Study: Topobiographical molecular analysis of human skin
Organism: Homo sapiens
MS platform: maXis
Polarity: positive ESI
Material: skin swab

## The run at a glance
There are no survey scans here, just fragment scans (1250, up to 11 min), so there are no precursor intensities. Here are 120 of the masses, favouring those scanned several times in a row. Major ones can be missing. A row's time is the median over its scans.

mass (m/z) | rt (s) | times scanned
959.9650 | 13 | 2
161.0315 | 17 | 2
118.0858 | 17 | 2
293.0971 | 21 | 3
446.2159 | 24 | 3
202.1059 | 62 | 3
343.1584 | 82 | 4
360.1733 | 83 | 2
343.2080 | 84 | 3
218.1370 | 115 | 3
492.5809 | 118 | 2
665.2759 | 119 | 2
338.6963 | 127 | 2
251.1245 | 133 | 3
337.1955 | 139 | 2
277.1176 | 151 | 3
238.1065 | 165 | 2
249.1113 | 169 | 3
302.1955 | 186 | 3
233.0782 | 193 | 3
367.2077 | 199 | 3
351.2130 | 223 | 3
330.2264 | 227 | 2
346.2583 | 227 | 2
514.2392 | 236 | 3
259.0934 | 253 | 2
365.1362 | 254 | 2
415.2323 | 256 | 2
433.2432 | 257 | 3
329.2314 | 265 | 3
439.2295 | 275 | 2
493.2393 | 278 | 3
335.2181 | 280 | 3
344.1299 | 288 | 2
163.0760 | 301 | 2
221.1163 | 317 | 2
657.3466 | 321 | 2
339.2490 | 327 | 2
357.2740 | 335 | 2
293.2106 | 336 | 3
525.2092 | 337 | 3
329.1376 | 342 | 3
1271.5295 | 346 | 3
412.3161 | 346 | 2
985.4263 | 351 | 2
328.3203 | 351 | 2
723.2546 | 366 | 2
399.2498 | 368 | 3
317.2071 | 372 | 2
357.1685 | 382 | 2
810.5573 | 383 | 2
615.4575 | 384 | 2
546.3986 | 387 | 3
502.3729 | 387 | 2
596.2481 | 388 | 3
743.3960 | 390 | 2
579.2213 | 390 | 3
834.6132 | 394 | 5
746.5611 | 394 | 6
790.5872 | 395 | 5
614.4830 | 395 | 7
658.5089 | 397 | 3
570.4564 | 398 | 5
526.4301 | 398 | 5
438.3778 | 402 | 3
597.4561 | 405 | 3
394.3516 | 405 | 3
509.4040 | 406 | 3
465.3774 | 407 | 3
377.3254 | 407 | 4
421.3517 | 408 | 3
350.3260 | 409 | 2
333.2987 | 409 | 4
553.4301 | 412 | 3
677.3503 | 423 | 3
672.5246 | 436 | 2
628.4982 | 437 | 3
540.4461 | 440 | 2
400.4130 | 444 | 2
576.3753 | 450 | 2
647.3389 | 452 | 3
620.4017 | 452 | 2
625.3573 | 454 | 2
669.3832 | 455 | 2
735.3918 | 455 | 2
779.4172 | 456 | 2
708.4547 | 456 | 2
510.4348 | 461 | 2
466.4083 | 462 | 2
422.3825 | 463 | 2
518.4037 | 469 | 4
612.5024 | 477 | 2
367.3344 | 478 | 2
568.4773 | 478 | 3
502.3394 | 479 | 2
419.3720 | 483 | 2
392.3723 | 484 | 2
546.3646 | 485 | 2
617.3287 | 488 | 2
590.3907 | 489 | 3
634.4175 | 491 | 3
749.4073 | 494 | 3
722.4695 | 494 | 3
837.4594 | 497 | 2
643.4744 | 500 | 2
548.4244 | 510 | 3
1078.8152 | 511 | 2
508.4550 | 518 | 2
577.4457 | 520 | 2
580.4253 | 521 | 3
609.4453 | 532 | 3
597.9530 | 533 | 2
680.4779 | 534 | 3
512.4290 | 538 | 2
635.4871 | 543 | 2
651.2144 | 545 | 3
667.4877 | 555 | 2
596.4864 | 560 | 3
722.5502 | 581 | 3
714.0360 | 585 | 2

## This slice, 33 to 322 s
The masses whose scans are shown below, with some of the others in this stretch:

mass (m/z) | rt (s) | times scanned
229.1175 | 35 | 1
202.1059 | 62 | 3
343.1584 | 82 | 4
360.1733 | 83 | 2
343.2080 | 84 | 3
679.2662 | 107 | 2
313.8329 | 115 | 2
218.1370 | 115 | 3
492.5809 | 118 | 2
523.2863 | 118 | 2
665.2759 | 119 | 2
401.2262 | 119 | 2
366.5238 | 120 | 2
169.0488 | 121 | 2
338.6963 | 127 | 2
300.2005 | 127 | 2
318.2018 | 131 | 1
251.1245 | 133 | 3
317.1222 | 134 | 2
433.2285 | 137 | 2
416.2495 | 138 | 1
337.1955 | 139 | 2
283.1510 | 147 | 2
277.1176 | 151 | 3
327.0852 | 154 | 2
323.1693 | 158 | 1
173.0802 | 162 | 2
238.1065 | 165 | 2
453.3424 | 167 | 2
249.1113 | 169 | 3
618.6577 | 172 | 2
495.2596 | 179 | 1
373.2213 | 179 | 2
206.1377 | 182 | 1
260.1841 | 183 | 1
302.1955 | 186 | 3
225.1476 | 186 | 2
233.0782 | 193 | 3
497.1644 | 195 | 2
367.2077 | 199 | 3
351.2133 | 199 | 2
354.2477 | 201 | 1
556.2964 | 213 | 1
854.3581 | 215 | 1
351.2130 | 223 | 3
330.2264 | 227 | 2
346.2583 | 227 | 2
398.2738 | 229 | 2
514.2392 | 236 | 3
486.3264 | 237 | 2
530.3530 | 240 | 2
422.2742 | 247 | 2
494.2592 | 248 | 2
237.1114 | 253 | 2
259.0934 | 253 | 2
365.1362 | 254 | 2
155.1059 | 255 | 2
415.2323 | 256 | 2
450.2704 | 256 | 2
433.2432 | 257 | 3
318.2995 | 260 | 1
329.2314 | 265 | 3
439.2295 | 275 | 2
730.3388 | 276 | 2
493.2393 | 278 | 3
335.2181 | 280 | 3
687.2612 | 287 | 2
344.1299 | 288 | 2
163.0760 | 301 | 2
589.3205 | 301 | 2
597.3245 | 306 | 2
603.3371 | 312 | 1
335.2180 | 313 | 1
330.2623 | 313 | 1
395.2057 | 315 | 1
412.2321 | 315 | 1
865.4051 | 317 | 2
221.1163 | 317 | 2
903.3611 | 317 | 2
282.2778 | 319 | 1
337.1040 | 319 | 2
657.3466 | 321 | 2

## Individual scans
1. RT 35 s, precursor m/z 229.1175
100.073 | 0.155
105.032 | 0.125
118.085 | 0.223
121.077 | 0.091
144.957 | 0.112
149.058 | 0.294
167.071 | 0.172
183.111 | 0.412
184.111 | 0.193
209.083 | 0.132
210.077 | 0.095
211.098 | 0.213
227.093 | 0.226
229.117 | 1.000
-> Neutral losses: CH2O2 to 183.111, C5H7NO3 to 100.073. Tentative composition C10H17N2O4+. This ion alone may not settle the call.

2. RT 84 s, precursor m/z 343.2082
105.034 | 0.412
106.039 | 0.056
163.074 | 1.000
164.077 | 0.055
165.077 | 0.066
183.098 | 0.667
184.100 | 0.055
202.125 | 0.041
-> Assigned product ions: 183.098 C8H16NaO3+, 105.034 C7H5O+. The ion is C16H32NaO6+.

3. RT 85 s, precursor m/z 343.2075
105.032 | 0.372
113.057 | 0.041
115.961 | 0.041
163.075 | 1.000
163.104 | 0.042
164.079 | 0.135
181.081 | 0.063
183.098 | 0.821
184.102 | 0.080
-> The ion is C16H32NaO6+.

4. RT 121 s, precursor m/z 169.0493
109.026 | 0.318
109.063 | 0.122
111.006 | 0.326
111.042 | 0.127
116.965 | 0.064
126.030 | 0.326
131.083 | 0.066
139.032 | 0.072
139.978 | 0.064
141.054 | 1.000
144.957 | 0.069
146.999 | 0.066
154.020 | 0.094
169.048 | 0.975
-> The ion is C8H9O4+.
Chance of each structure for C8H8O4 [M+H]+:
2,6-Dimethoxyquinone, COC1=CC(=O)C=C(OC)C1=O, p=0.10
(4-methoxy-6-oxocyclohexa-1,3-dien-1-yl) formate, COC1=CC=C(OC=O)C(=O)C1, p=0.05
(4-hydroxy-3-methoxyphenyl) formate, COc1cc(OC=O)ccc1O, p=0.04
(3-hydroxy-4-methoxyphenyl) formate, COc1ccc(OC=O)cc1O, p=0.03
none of these, p=0.78

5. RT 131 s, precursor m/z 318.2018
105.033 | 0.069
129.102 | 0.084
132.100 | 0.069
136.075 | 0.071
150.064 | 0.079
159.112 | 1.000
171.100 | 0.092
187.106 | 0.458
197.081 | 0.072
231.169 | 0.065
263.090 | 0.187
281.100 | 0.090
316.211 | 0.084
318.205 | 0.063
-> C14H28N3O5+; most likely C14H27N3O5 as [M+H]+. No structure assigned.
Chance of each structure for C14H27N3O5 [M+H]+:
Ser-Val-Ile, CCC(C)C(NC(=O)C(NC(=O)C(N)CO)C(C)C)C(=O)O, p=0.17
Ser-Val-Leu, CC(C)CC(NC(=O)C(NC(=O)C(N)CO)C(C)C)C(=O)O, p=0.13
none of these, p=0.70

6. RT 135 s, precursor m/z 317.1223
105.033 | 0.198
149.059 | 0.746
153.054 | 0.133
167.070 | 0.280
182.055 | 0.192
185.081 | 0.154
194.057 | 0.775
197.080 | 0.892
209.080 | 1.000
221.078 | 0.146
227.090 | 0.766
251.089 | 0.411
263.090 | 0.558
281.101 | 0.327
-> Assigned ions: 263.090 C14H15O5+, 251.089 C13H15O5+, 227.090 C11H15O5+, 209.080 C11H13O4+, 197.080 C10H13O4+, 149.059 C9H9O2+. The ion is C14H21O8+. May be an in-source fragment.

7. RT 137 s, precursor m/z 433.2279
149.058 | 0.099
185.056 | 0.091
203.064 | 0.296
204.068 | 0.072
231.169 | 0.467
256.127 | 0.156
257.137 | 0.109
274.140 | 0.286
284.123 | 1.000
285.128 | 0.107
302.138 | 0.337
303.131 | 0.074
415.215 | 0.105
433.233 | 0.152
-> Neutral losses: H2O to 415.215. Tentative composition C18H33N4O8+.
Chance of each structure for C18H32N4O8 [M+H]+:
CC(C)CC(NC(=O)C(NC(=O)C(CC(=O)O)NC(=O)C(N)CO)C(C)C)C(=O)O (in silico), p=0.05
CC(C)CC(NC(=O)C(NC(=O)C(CO)NC(=O)C(N)CC(=O)O)C(C)C)C(=O)O (in silico), p=0.04
CCC(C)C(NC(=O)C(NC(=O)C(CC(=O)O)NC(=O)C(N)CO)C(C)C)C(=O)O (in silico), p=0.03
none of these, p=0.88

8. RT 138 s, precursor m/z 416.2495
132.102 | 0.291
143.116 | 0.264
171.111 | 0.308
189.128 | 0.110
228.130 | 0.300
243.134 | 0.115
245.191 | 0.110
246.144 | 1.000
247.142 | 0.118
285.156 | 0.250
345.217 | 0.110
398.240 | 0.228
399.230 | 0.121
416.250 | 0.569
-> Neutral losses: H2O to 398.240. Fragments: 246.144 C10H20N3O4+, 171.111 C8H15N2O2+, 132.102 C6H14NO2+. Tentative composition C18H34N5O6+.
Chance of each structure for C18H33N5O6 [M+H]+:
CC(C)CC(NC(=O)CNC(=O)CNC(=O)C(CC(C)C)NC(=O)CN)C(=O)O, p=0.22
none of these, p=0.78

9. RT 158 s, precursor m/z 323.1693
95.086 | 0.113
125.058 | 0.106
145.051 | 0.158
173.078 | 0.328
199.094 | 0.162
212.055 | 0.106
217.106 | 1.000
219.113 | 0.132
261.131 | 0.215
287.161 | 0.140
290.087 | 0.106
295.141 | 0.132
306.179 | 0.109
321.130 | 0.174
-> Fragment formulas: 261.131 C12H21O6+, 217.106 C10H17O5+, 173.078 C8H13O4+. C14H27O8+; most likely C14H26O8 as [M+H]+. No structure assigned.
Chance of each structure for C14H26O8 [M+H]+:
bis[2-(2-hydroxyethoxy)ethyl] hexanedioate, O=C(CCCCC(=O)OCCOCCO)OCCOCCO, p=0.38
O=C(O)CCCCC(=O)OCCOCCOCCOCCO, p=0.08
bis[2-(methoxymethoxy)ethyl] hexanedioate, COCOCCOC(=O)CCCCC(=O)OCCOCOC, p=0.07
none of these, p=0.47

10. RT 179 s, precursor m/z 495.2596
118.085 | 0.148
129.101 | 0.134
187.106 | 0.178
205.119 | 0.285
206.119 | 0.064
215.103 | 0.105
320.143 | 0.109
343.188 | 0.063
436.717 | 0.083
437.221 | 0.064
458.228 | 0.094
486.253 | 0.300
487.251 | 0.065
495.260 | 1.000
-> Tentative composition C25H36N4NaO5+. This ion alone may not settle the call.

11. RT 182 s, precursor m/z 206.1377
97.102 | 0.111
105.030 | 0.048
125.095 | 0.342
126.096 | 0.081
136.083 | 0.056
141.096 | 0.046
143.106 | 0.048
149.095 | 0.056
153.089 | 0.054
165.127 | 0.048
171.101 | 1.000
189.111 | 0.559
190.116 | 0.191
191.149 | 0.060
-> Neutral losses: NH3 to 189.111, H2O + NH3 to 171.101. Fragment formulas: 189.111 C9H17O4+, 171.101 C9H15O3+. [M+NH4]+ of C9H16O4, probably Azelaic acid, O=C(O)CCCCCCCC(=O)O. Likely class: Fatty Acyls.
Chance of each structure for C9H16O4 [M+NH4]+:
Azelaic acid, O=C(O)CCCCCCCC(=O)O, p=0.80
none of these, p=0.20

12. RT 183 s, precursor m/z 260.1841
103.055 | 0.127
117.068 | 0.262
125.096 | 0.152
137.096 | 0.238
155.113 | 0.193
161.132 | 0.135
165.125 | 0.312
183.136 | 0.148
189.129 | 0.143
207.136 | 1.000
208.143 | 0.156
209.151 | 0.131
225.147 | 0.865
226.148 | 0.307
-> Neutral losses: H2O + NH3 to 225.147. Tentative composition C13H26NO4+.

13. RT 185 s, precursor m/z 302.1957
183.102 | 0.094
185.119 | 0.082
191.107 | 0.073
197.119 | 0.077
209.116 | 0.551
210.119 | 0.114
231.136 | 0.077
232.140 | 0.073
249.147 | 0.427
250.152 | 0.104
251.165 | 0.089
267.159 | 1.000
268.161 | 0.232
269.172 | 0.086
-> Fragment formulas: 267.159 C15H23O4+, 249.147 C15H21O3+, 231.136 C15H19O2+, 209.116 C12H17O3+, 191.107 C12H15O2+, 183.102 C10H15O3+. C15H28NO5+; most likely C15H24O5 as [M+NH4]+. No structure assigned.

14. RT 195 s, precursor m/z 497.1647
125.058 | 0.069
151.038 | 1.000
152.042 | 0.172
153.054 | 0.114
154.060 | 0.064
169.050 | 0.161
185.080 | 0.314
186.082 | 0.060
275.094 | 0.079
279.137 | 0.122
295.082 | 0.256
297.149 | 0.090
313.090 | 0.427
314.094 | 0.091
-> C23H29O12+; most likely C23H28O12 as [M+H]+. No structure assigned. Likely class: Tannins.
Chance of each structure for C23H28O12 [M+H]+:
COc1cc(C(=O)OCC2OC(Oc3cc(OC)c(OC)c(OC)c3)C(O)C(O)C2O)ccc1O, p=0.44
none of these, p=0.56

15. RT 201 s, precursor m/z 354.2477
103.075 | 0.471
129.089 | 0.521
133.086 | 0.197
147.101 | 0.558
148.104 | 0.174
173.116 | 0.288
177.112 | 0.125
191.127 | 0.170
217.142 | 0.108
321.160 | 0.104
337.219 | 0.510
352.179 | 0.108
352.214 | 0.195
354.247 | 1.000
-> Neutral losses: NH3 to 337.219. Tentative composition C16H36NO7+.
Chance of each structure for C16H32O7 [M+NH4]+:
C=CCOCCOCCOCCOCCOCCOCCOC, p=0.14
none of these, p=0.86

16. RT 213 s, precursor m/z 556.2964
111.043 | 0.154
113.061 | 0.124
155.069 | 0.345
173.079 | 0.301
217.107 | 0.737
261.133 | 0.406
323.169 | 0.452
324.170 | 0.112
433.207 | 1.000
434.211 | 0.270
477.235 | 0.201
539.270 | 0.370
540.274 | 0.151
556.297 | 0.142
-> Neutral losses: NH3 to 539.270. C24H46NO13+; most likely C24H42O13 as [M+NH4]+. No structure assigned. Likely class: Carboxylic acids and derivatives.
Chance of each structure for C24H42O13 [M+NH4]+:
O=C(CCCCC(=O)OCCOCCOC(=O)CCCCC(=O)OCCOCCO)OCCOCCO (in silico), p=0.13
none of these, p=0.87

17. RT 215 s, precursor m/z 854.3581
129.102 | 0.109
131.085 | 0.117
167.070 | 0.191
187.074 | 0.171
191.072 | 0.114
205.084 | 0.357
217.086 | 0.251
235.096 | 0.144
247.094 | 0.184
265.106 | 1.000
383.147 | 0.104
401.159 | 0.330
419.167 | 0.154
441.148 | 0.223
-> C44H56NO16+; most likely C44H52O16 as [M+NH4]+. No structure assigned.

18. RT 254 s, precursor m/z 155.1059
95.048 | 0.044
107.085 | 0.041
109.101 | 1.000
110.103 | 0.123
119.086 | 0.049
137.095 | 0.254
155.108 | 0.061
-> C9H15O2+; most likely C9H14O2 as [M+H]+. No structure assigned.
Chance of each structure for C9H14O2 [M+H]+:
2-nonen-4-olide, CCCCCC1C=CC(=O)O1, p=0.43
2-butan-2-yl-2,3-dihydropyran-6-one, CCC(C)C1CC=CC(=O)O1, p=0.05
2-butyl-3-methyl-2H-furan-5-one, CCCCC1OC(=O)C=C1C, p=0.03
none of these, p=0.49

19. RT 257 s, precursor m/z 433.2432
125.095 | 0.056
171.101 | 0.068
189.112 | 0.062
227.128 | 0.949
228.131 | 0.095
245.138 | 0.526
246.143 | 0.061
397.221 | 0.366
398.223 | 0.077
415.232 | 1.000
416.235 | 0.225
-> Tentative composition C21H37O9+.

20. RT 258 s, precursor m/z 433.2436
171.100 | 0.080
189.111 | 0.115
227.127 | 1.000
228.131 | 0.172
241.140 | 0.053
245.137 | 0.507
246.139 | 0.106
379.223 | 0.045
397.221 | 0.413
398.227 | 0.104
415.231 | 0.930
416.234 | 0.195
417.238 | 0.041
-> Tentative composition C21H37O9+.

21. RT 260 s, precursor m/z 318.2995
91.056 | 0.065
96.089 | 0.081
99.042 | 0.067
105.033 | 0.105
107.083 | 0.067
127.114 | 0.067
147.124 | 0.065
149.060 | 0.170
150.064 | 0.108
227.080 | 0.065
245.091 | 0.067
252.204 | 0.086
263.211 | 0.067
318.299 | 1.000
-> Assigned ions: 107.083 C8H11+, 99.042 C5H7O2+. Tentative composition C18H40NO3+.

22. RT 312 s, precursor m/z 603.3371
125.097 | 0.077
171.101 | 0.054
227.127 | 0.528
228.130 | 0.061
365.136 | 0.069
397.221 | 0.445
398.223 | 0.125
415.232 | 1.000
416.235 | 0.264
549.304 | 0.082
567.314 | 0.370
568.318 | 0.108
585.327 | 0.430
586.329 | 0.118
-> Neutral losses: H2O to 585.327, 2 H2O to 567.314. Tentative composition C30H51O12+.

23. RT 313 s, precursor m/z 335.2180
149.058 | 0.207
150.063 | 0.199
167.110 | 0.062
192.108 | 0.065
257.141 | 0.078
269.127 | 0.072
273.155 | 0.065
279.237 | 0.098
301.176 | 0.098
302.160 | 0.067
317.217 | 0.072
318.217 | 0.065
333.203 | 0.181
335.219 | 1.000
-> Tentative composition C20H31O4+. This scan alone may not settle the call.

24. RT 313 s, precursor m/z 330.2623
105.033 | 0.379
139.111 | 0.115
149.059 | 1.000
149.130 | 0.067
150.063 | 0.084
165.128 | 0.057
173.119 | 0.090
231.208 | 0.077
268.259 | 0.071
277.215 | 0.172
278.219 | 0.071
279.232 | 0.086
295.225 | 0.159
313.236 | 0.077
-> Neutral losses: H2O + NH3 to 295.225. Tentative composition C18H36NO4+.

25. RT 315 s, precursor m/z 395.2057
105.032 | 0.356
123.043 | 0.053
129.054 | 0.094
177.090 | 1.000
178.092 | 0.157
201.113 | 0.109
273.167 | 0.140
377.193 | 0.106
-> Neutral losses: H2O to 377.193. Fragments: 177.090 C11H13O2+, 105.032 C7H5O+. Tentative composition C21H31O7+.

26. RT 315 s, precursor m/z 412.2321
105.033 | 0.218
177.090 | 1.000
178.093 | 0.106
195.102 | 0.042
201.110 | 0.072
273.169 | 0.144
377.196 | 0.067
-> C21H34NO7+; most likely C21H30O7 as [M+NH4]+. No structure assigned.

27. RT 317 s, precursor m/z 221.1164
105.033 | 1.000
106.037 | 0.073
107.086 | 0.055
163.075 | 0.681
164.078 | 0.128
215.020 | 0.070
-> The ion is C13H17O3+.

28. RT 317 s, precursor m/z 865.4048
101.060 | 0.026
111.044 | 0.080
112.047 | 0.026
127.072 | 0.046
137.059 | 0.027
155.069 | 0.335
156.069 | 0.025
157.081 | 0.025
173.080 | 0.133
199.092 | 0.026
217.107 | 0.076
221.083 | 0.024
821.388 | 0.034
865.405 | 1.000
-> Tentative composition C40H65O20+. This ion alone may not settle the call.

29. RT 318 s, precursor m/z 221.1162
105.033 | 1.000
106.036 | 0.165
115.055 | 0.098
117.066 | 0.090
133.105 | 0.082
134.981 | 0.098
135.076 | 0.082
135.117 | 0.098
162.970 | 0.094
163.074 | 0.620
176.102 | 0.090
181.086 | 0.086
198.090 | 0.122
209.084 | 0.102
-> The ion is C13H17O3+. This scan alone may not settle the call.

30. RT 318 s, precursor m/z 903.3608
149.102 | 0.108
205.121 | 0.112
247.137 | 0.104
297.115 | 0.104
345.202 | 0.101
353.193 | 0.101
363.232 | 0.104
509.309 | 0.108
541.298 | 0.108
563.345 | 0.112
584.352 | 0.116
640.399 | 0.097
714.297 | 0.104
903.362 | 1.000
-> C40H64KO20+; most likely C40H64O20 as [M+K]+. No structure assigned. This ion alone may not settle the call.

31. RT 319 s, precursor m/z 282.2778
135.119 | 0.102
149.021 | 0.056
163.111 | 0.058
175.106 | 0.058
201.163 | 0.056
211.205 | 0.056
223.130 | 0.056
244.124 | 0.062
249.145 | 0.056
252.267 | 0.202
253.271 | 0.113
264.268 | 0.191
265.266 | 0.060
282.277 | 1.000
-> Neutral losses: H2O to 264.268, CH2O to 252.267. Assigned product ions: 264.268 C18H34N+, 252.267 C17H34N+, 211.205 C14H27O+. Tentative composition C18H36NO+.

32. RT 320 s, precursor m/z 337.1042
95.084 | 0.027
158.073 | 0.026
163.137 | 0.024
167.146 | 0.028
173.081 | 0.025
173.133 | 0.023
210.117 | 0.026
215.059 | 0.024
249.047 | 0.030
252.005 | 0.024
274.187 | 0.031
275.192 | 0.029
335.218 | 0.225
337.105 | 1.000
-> Tentative composition C18H18NaO5+. This ion alone may not settle the call.

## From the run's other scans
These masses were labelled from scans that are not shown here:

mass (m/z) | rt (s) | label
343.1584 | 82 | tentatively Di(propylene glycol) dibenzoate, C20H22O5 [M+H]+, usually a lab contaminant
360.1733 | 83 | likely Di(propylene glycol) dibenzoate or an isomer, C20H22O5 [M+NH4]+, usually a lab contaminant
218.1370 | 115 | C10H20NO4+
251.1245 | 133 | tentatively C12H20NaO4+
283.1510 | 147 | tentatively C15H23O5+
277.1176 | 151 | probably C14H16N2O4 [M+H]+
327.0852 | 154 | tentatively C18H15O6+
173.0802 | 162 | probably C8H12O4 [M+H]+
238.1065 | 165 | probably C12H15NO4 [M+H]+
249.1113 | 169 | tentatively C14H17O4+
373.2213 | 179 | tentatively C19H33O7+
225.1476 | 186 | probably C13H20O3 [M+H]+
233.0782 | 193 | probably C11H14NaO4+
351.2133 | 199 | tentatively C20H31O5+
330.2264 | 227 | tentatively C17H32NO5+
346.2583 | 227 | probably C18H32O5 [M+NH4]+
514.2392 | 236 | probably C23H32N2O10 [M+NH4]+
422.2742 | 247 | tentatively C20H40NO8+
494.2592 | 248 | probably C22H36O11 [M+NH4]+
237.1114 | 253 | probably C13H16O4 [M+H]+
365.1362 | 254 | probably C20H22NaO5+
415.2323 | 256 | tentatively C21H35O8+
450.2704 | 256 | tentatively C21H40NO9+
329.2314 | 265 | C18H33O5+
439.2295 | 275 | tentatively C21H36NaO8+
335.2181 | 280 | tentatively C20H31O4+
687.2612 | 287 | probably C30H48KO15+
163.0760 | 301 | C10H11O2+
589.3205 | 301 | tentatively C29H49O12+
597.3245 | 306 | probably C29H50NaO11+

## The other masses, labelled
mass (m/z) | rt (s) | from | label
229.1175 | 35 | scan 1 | tentatively C10H17N2O4+
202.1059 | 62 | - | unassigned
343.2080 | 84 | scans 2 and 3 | C16H32NaO6+
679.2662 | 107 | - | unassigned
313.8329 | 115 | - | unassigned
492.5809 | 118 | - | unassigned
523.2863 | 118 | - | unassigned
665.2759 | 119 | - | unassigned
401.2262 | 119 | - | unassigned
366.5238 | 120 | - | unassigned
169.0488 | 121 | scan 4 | C8H9O4+
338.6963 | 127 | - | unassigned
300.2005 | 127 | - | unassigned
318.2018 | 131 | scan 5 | probably C14H27N3O5 [M+H]+
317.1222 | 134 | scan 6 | C14H21O8+
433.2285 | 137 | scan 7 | tentatively C18H33N4O8+
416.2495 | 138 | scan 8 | tentatively C18H34N5O6+
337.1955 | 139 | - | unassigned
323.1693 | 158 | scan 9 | probably C14H26O8 [M+H]+
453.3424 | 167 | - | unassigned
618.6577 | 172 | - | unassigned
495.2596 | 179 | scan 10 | tentatively C25H36N4NaO5+
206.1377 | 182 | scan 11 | likely Azelaic acid, C9H16O4 [M+NH4]+
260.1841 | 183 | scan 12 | tentatively C13H26NO4+
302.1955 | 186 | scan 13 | probably C15H24O5 [M+NH4]+
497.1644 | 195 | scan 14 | probably C23H28O12 [M+H]+
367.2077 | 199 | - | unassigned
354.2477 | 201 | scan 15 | tentatively C16H36NO7+, in a PEG-type series, so probably a contaminant
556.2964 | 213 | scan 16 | probably C24H42O13 [M+NH4]+
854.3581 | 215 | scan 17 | probably C44H52O16 [M+NH4]+
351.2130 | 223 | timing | probably [M+Na]+ of the molecule that gives 346.2583 (C18H32O5)
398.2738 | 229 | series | likely an ethoxylated polymer, in a series 44.026 Da apart in neutral mass
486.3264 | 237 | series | likely an ethoxylated polymer, in a series 44.026 Da apart in neutral mass
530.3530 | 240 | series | likely an ethoxylated polymer, in a series 44.026 Da apart in neutral mass
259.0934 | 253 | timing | probably [M+Na]+ of the molecule that gives 237.1114 (C13H16O4)
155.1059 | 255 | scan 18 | probably C9H14O2 [M+H]+
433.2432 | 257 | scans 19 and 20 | tentatively C21H37O9+
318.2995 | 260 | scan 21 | tentatively C18H40NO3+
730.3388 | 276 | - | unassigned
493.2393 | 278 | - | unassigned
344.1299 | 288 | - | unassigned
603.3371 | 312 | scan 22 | tentatively C30H51O12+
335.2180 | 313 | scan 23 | tentatively C20H31O4+
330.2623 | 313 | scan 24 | tentatively C18H36NO4+
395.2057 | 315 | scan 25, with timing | probably [M+H]+ of the molecule that gives 412.2321 (C21H30O7)
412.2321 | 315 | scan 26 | probably C21H30O7 [M+NH4]+
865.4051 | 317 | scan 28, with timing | probably [M+H]+ of the molecule that gives 903.3611 (C40H64O20)
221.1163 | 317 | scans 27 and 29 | C13H17O3+
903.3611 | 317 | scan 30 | probably C40H64O20 [M+K]+
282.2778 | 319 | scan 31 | tentatively C18H36NO+
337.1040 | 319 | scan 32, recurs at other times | tentatively C18H18NaO5+ (perhaps background, or a peak's tail)
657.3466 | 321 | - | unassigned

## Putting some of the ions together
- At 227 s, 2 masses probably come from one molecule, C18H32O5: 346.2583 [M+NH4]+ and 351.2130 [M+Na]+.
- At 253 s, 2 masses probably come from one molecule, C13H16O4: 237.1114 [M+H]+ and 259.0934 [M+Na]+.
- At 315 s, 2 masses probably come from one molecule, C21H30O7: 412.2321 [M+NH4]+ and 395.2057 [M+H]+.
- At 317 s, 2 masses probably come from one molecule, C40H64O20: 903.3611 [M+K]+ and 865.4051 [M+H]+.